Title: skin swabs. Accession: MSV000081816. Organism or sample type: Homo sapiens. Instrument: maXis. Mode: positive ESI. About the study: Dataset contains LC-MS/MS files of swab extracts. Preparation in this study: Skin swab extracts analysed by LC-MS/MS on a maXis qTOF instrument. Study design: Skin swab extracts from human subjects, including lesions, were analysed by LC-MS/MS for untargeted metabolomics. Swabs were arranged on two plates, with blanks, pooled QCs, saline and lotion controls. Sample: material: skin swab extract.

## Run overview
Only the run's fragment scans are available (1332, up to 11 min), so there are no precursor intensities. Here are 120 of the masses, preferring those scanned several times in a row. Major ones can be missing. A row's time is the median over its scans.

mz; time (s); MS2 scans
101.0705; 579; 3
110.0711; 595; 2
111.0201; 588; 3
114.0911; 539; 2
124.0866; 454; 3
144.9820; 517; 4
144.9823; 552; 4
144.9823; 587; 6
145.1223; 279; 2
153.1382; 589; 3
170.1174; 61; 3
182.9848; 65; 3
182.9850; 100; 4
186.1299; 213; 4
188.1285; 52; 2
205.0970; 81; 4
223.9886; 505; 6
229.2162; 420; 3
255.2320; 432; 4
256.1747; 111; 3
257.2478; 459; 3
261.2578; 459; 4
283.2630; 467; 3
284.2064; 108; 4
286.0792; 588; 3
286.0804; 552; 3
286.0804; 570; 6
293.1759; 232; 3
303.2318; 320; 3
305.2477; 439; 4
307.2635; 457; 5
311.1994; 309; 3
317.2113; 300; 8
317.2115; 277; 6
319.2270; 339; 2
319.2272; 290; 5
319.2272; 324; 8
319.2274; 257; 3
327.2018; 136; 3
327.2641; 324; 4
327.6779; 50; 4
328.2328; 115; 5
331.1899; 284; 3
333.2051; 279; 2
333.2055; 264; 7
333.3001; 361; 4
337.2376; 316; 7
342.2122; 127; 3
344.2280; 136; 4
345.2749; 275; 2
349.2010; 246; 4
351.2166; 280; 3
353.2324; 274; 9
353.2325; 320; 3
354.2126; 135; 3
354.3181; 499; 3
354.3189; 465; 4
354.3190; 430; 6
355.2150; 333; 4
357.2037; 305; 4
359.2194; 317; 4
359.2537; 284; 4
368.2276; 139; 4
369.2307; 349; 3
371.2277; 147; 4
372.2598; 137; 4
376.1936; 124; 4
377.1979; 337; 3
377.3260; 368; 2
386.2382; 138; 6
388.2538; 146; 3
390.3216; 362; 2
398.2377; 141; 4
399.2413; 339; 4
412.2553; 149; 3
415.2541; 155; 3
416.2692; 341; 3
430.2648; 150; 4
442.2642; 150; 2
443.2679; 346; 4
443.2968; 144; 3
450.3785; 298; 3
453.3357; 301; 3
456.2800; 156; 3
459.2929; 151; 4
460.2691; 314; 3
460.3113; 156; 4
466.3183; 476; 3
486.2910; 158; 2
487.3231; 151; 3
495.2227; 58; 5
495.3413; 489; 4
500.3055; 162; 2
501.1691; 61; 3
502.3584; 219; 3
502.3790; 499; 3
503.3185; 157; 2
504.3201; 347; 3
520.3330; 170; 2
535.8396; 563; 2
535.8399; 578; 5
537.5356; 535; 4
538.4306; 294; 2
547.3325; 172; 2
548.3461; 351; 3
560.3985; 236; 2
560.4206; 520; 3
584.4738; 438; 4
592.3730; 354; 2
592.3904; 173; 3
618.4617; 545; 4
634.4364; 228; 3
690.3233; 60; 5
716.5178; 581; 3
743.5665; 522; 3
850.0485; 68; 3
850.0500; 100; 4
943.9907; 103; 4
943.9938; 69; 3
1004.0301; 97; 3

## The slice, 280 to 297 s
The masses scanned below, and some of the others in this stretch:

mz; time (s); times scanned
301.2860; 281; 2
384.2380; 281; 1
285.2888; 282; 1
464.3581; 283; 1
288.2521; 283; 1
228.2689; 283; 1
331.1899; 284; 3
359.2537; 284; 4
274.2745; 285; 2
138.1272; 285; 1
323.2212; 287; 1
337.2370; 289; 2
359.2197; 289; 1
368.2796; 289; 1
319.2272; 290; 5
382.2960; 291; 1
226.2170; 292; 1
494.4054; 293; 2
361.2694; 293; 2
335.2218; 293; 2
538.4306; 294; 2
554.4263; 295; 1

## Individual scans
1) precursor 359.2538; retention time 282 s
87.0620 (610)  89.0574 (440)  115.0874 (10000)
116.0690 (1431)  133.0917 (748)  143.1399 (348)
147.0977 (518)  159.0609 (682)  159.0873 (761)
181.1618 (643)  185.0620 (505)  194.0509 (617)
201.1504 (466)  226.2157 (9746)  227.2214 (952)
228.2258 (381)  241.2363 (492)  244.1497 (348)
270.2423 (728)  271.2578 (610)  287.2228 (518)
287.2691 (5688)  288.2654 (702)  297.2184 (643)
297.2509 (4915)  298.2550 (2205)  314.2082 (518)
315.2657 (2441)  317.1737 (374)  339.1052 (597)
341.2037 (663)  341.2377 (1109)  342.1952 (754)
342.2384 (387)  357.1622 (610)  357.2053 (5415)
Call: Likely formula C18H34N2O5 ([M+H]+, ion C18H35N2O5+). A better scan would help confirm this. (p = 0.84).
Annotated peaks:
  m/z 115.0874 C5H11N2O+
  m/z 116.0690 C5H10NO2+
  m/z 201.1504 C11H21O3+ (C7H14N2O2 lost)
  m/z 226.2157 C14H28NO+ (C4H7NO4 lost)
  m/z 270.2423 C16H32NO2+ (C2H3NO3 lost)
  m/z 287.2228 C16H31O4+ (C2H4N2O lost)
  m/z 287.2691 C16H35N2O2+ (C2O3 lost)
  m/z 297.2184 C16H29N2O3+ (C2H6O2 lost)
  m/z 297.2509 C17H33N2O2+ (CH2O3 lost)
  m/z 315.2657 C17H35N2O3+ (CO2 lost)

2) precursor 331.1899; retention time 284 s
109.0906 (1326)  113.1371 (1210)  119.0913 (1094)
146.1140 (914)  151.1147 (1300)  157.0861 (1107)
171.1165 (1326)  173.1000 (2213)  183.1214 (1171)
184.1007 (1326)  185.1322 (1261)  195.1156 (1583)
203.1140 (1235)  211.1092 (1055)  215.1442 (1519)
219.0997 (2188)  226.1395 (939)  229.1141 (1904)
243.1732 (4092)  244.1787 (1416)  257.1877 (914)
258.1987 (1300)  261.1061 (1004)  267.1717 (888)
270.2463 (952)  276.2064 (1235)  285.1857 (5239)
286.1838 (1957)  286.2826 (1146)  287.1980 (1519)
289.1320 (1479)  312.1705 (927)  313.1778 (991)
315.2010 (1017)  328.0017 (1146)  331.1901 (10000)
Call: Ion formula C20H27O4+; adduct and structure open.

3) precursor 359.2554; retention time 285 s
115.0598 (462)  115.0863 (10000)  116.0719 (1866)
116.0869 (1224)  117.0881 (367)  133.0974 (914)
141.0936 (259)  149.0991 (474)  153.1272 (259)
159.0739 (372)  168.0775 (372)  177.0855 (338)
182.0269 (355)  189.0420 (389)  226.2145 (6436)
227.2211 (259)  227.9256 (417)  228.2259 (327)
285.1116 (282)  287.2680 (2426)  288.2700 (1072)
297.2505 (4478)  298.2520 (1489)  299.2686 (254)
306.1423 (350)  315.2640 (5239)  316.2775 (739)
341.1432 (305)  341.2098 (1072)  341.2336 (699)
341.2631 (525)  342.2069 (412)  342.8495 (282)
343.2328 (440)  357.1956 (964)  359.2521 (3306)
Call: Likely formula C18H34N2O5 ([M+H]+, ion C18H35N2O5+). (p = 0.87).
Annotated peaks:
  m/z 115.0863 C5H11N2O+
  m/z 116.0719 C5H10NO2+
  m/z 133.0974 C5H13N2O2+
  m/z 226.2145 C14H28NO+ (C4H7NO4 lost)
  m/z 287.2680 C16H35N2O2+ (C2O3 lost)
  m/z 297.2505 C17H33N2O2+ (CH2O3 lost)
  m/z 315.2640 C17H35N2O3+ (CO2 lost)
  m/z 359.2521 precursor

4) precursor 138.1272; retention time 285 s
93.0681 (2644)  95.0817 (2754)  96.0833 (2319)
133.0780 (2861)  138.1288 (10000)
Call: Tentative composition C9H16N+.

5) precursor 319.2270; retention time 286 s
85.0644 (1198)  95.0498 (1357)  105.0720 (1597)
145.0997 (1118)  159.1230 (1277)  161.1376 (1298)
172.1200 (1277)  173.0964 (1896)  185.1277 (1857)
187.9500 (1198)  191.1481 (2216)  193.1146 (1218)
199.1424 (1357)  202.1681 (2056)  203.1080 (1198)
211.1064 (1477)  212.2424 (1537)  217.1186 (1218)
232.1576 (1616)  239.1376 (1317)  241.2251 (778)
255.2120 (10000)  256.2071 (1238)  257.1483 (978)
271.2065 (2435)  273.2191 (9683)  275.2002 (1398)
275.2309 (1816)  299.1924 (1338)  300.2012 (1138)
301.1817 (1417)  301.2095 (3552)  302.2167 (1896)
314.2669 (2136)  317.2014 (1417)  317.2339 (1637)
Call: Neutral losses: CH2O2 to 273.2191, CH2O2 + H2O to 255.2120.

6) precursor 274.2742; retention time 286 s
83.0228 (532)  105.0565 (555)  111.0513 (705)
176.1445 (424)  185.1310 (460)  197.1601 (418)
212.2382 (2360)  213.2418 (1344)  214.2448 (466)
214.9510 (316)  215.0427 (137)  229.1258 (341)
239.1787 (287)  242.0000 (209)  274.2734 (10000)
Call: Tentative composition C16H36NO2+.

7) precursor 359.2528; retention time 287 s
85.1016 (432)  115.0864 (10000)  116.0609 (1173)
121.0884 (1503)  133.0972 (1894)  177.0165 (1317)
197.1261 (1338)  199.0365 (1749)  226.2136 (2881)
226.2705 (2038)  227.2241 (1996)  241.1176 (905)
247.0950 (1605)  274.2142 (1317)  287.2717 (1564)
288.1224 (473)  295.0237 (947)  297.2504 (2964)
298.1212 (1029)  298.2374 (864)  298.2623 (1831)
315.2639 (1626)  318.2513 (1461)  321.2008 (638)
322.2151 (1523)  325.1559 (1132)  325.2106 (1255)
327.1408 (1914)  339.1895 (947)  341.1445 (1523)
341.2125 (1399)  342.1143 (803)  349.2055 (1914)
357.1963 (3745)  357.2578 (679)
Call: Likely formula C18H34N2O5 ([M+H]+, ion C18H35N2O5+). (p = 0.84). Likely class: Carboxylic acids and derivatives. A better scan would help confirm this.
Annotated peaks:
  m/z 85.1016 C6H13+
  m/z 115.0864 C5H11N2O+
  m/z 133.0972 C5H13N2O2+
  m/z 197.1261 C10H17N2O2+ (C8H18O3 lost)
  m/z 226.2136 C14H28NO+ (C4H7NO4 lost)
  m/z 287.2717 C16H35N2O2+ (C2O3 lost)
  m/z 297.2504 C17H33N2O2+ (CH2O3 lost)
  m/z 298.2374 C17H32NO3+ (CH3NO2 lost)
  m/z 315.2639 C17H35N2O3+ (CO2 lost)
  m/z 325.2106 C17H29N2O4+

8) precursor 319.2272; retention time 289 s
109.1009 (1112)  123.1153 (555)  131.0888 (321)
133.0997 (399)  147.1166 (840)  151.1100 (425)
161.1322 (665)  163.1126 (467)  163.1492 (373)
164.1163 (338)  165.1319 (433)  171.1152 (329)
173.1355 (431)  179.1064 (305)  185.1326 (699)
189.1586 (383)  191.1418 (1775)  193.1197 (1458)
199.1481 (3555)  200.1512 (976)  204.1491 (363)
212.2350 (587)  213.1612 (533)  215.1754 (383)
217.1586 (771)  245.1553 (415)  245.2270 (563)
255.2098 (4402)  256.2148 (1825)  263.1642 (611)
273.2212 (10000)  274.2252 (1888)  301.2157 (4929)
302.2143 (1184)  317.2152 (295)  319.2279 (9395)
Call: Ion formula C20H31O3+; adduct and structure open. (p = 1.00).
Annotated peaks:
  m/z 109.1009 C8H13+
  m/z 123.1153 C9H15+ (C11H16O3 lost)
  m/z 147.1166 C11H15+ (C9H16O3 lost)
  m/z 151.1100 C10H15O+ (C10H16O2 lost)
  m/z 161.1322 C12H17+ (C8H14O3 lost)
  m/z 163.1126 C11H15O+ (C9H16O2 lost)
  m/z 185.1326 C14H17+ (C6H14O3 lost)
  m/z 191.1418 C13H19O+ (C7H12O2 lost)
  m/z 199.1481 C15H19+ (C5H12O3 lost)
  m/z 213.1612 C16H21+ (C4H10O3 lost)
  m/z 217.1586 C15H21O+ (C5H10O2 lost)
  m/z 245.1553 C16H21O2+ (C4H10O lost)
  m/z 245.2270 C18H29+ (C2H2O3 lost)
  m/z 255.2098 C19H27+ (CH2O2 + H2O lost)
  m/z 263.1642 C16H23O3+ (C4H8 lost)
  m/z 273.2212 C19H29O+ (CH2O2 lost)
  m/z 301.2157 C20H29O2+ (H2O lost)
  m/z 319.2279 precursor

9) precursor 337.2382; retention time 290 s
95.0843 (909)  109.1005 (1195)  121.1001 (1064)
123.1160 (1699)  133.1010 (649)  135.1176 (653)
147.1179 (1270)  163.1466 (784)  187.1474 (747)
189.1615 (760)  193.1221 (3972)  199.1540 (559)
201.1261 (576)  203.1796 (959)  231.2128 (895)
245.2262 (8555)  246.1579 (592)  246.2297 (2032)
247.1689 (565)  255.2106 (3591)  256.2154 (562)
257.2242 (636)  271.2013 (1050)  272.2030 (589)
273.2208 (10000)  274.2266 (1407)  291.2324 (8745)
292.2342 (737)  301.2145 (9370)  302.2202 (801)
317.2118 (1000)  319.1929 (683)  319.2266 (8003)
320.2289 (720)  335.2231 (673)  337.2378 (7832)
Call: Level 3: related to the [M+H]+ ion of a known compound, C=CC1(C)CC(O)C2(CCC3C(C)(C(=O)O)CCCC3(C)C2=O)C1, with +H2 (+2.0157 Da). (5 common, 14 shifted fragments) Likely C20H32O4, observed as [M+H]+. The link is tentative.
Annotated peaks:
  m/z 109.1005 C8H13+
  m/z 121.1001 C9H13+
  m/z 123.1160 C9H15+
  m/z 133.1010 C10H13+
  m/z 135.1176 C10H15+
  m/z 147.1179 C11H15+ (C9H18O4 lost)
  m/z 163.1466 C12H19+ (C8H14O4 lost)
  m/z 187.1474 C14H19+ (C6H14O4 lost)
  m/z 189.1615 C14H21+ (C6H12O4 lost)
  m/z 193.1221 C12H17O2+ (C8H16O2 lost)
  m/z 231.2128 C17H27+ (C3H6O4 lost)
  m/z 245.2262 C18H29+ (C2H4O4 lost)
  m/z 255.2106 C19H27+
  m/z 257.2242 C19H29+ (CH4O4 lost)
  m/z 273.2208 C19H29O+ (CH2O2 + H2O lost)
  m/z 291.2324 C19H31O2+ (CH2O2 lost)
  m/z 301.2145 C20H29O2+ (2 H2O lost)
  m/z 319.2266 C20H31O3+ (H2O lost)
  m/z 337.2378 precursor

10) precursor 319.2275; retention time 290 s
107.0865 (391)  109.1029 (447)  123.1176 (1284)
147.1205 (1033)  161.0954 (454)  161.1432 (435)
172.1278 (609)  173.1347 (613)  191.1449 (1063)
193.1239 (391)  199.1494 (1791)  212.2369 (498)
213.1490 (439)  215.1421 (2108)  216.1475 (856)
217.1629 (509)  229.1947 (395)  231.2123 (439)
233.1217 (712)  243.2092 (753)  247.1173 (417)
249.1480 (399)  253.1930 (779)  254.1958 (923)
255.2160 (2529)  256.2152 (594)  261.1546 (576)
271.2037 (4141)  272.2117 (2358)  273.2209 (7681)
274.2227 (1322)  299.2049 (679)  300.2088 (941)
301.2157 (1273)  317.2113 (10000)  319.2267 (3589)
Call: Comes out with scan 9, and the two masses fit one molecule, C20H32O4, as [M+H]+ there and [M+H-H2O]+ here. The ion is then C20H31O3+.
Annotated peaks:
  m/z 109.1029 C8H13+
  m/z 123.1176 C9H15+ (C11H16O3 lost)
  m/z 161.0954 C11H13O+ (C9H18O2 lost)
  m/z 191.1449 C13H19O+ (C7H12O2 lost)
  m/z 199.1494 C15H19+ (C5H12O3 lost)
  m/z 213.1490 C12H21O3+ (C8H10 lost)
  m/z 215.1421 C15H19O+ (C5H12O2 lost)
  m/z 231.2123 C17H27+ (C3H4O3 lost)
  m/z 243.2092 C18H27+ (C2H4O3 lost)
  m/z 253.1930 C19H25+
  m/z 271.2037 C19H27O+ (CH4O2 lost)
  m/z 273.2209 C19H29O+ (CH2O2 lost)
  m/z 301.2157 C20H29O2+ (H2O lost)
  m/z 319.2267 precursor

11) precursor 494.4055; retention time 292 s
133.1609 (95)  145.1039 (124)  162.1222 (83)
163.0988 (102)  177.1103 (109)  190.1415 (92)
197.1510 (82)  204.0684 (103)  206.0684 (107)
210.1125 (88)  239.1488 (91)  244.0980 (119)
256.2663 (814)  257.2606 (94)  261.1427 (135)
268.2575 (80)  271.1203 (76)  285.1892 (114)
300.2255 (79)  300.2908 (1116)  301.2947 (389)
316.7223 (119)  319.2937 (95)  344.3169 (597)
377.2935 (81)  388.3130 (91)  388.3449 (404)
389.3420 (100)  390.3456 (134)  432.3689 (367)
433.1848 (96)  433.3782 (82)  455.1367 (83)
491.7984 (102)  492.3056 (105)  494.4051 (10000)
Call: Likely formula C26H55NO7 ([M+H]+, ion C26H56NO7+). A better scan would help confirm this. (p = 0.77).
Annotated peaks:
  m/z 190.1415 C9H20NO3+
  m/z 197.1510 C12H21O2+
  m/z 210.1125 C11H16NO3+
  m/z 239.1488 C10H23O6+
  m/z 300.2908 C18H38NO2+ (C8H18O5 lost)
  m/z 344.3169 C20H42NO3+ (C6H14O4 lost)
  m/z 388.3449 C22H46NO4+ (C4H10O3 lost)
  m/z 432.3689 C24H50NO5+ (C2H6O2 lost)
  m/z 494.4051 precursor

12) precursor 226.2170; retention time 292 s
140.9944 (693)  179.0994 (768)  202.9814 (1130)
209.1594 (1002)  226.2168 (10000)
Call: Tentative composition C14H28NO+. A better scan would help confirm this.

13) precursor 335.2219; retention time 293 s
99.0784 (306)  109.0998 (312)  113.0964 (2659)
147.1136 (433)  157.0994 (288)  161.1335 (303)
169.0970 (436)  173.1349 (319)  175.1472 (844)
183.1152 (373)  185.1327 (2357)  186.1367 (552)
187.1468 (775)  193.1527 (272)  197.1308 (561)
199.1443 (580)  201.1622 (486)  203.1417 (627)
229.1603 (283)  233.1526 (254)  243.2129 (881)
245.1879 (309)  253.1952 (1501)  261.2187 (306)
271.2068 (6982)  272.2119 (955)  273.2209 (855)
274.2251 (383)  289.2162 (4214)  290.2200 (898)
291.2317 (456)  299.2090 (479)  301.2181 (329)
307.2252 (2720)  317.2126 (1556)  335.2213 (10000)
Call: Ion formula C20H31O4+; adduct and structure open. (p = 1.00).
Annotated peaks:
  m/z 109.0998 C8H13+
  m/z 113.0964 C7H13O+
  m/z 157.0994 C12H13+ (C8H18O4 lost)
  m/z 161.1335 C12H17+ (C8H14O4 lost)
  m/z 175.1472 C13H19+ (C7H12O4 lost)
  m/z 183.1152 C14H15+
  m/z 185.1327 C14H17+ (C6H14O4 lost)
  m/z 187.1468 C14H19+ (C6H12O4 lost)
  m/z 201.1622 C15H21+ (C5H10O4 lost)
  m/z 203.1417 C14H19O+ (C6H12O3 lost)
  m/z 229.1603 C16H21O+ (C4H10O3 lost)
  m/z 243.2129 C18H27+ (C2H4O4 lost)
  m/z 245.1879 C17H25O+ (C3H6O3 lost)
  m/z 253.1952 C19H25+
  m/z 261.2187 C18H29O+ (C2H2O3 lost)
  m/z 271.2068 C19H27O+ (CH2O2 + H2O lost)
  m/z 273.2209 C19H29O+ (CH2O3 lost)
  m/z 289.2162 C19H29O2+ (CH2O2 lost)
  m/z 291.2317 C19H31O2+ (CO2 lost)
  m/z 307.2252 C19H31O3+ (CO lost)
  m/z 317.2126 C20H29O3+ (H2O lost)
  m/z 335.2213 precursor

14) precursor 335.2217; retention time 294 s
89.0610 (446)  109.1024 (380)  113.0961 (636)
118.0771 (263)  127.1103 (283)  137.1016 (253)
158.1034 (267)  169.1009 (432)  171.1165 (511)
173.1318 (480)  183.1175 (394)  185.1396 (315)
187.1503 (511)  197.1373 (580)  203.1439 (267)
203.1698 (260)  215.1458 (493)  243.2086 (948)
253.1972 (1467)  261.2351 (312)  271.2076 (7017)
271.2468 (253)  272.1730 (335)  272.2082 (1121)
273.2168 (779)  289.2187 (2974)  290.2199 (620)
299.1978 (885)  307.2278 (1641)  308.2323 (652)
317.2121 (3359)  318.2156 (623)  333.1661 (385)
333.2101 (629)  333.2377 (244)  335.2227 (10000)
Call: Ion formula C20H31O4+; adduct and structure open. (p = 1.00).
Annotated peaks:
  m/z 109.1024 C8H13+
  m/z 113.0961 C7H13O+
  m/z 127.1103 C8H15O+
  m/z 169.1009 C13H13+
  m/z 171.1165 C13H15+ (C7H16O4 lost)
  m/z 173.1318 C13H17+ (C7H14O4 lost)
  m/z 183.1175 C14H15+
  m/z 243.2086 C18H27+ (C2H4O4 lost)
  m/z 253.1972 C19H25+
  m/z 271.2076 C19H27O+ (CH2O2 + H2O lost)
  m/z 289.2187 C19H29O2+ (CH2O2 lost)
  m/z 299.1978 C20H27O2+ (2 H2O lost)
  m/z 307.2278 C19H31O3+ (CO lost)
  m/z 317.2121 C20H29O3+ (H2O lost)
  m/z 335.2227 precursor

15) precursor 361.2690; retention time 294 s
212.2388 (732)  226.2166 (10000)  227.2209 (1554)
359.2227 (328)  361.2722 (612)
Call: Likely formula C18H36N2O5 ([M+H]+, ion C18H37N2O5+). (p = 0.72).
Annotated peaks:
  m/z 212.2388 C14H30N+ (C4H7NO5 lost)
  m/z 226.2166 C14H28NO+ (C4H9NO4 lost)
  m/z 361.2722 precursor
Chance of each structure for C18H36N2O5 [M+H]+:
  45% CCCCCCCCCCCC(=O)NCCN(CC(=O)O)C(O)CO
  4% CCCCCCCCCCCC(=O)NCC[N+]([O-])(CCO)CC(=O)O (in silico)
  51% something else

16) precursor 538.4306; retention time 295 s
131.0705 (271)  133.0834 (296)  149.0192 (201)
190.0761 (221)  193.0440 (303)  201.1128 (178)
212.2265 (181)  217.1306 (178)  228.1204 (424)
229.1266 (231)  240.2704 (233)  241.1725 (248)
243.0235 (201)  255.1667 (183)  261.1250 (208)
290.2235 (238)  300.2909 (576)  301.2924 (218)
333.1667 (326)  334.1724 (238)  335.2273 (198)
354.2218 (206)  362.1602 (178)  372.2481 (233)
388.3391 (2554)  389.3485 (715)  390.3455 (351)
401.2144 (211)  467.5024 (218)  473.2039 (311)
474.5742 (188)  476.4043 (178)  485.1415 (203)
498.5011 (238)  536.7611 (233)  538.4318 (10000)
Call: Tentatively CCCCCCCCCCCCN(CCOCCOCCOCCO)CCOCCOCCOCCO or a related isomer (C28H59NO8, [M+H]+). A better scan would help confirm this. (p = 0.69).
Annotated peaks:
  m/z 131.0705 C6H11O3+
  m/z 201.1128 C10H17O4+
  m/z 228.1204 C11H18NO4+
  m/z 240.2704 C16H34N+
  m/z 300.2909 C18H38NO2+
  m/z 388.3391 C22H46NO4+ (C6H14O4 lost)
  m/z 538.4318 precursor

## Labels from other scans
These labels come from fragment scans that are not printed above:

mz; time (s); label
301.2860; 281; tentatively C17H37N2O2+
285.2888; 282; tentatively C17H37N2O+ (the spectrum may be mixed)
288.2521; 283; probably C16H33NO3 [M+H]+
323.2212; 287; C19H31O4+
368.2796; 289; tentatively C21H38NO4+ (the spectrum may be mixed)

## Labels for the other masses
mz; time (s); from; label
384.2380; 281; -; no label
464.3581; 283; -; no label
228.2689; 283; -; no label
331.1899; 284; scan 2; probably C20H27O4+
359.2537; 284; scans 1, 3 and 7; probably C18H34N2O5 [M+H]+
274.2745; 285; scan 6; tentatively C16H36NO2+
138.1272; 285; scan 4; tentatively C9H16N+
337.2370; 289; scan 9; probably C20H32O4 [M+H]+
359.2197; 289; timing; probably [M+Na]+ of the molecule that gives 337.2370 (C20H32O4)
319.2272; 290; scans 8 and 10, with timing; probably [M+H-H2O]+ of the molecule that gives 337.2370 (C20H32O4)
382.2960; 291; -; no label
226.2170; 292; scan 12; tentatively C14H28NO+
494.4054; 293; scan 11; probably C26H55NO7 [M+H]+
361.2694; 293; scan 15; probably C18H36N2O5 [M+H]+
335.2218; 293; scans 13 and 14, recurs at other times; C20H31O4+ (perhaps background, or a peak's tail)
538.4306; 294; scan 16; tentatively CCCCCCCCCCCCN(CCOCCOCCOCCO)CCOCCOCCOCCO or an isomer, C28H59NO8 [M+H]+, usually a lab contaminant
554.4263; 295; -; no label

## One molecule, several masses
- At 289 s, 3 masses probably come from one molecule, C20H32O4: 337.2370 [M+H]+, 359.2197 [M+Na]+ and 319.2272 [M+H-H2O]+.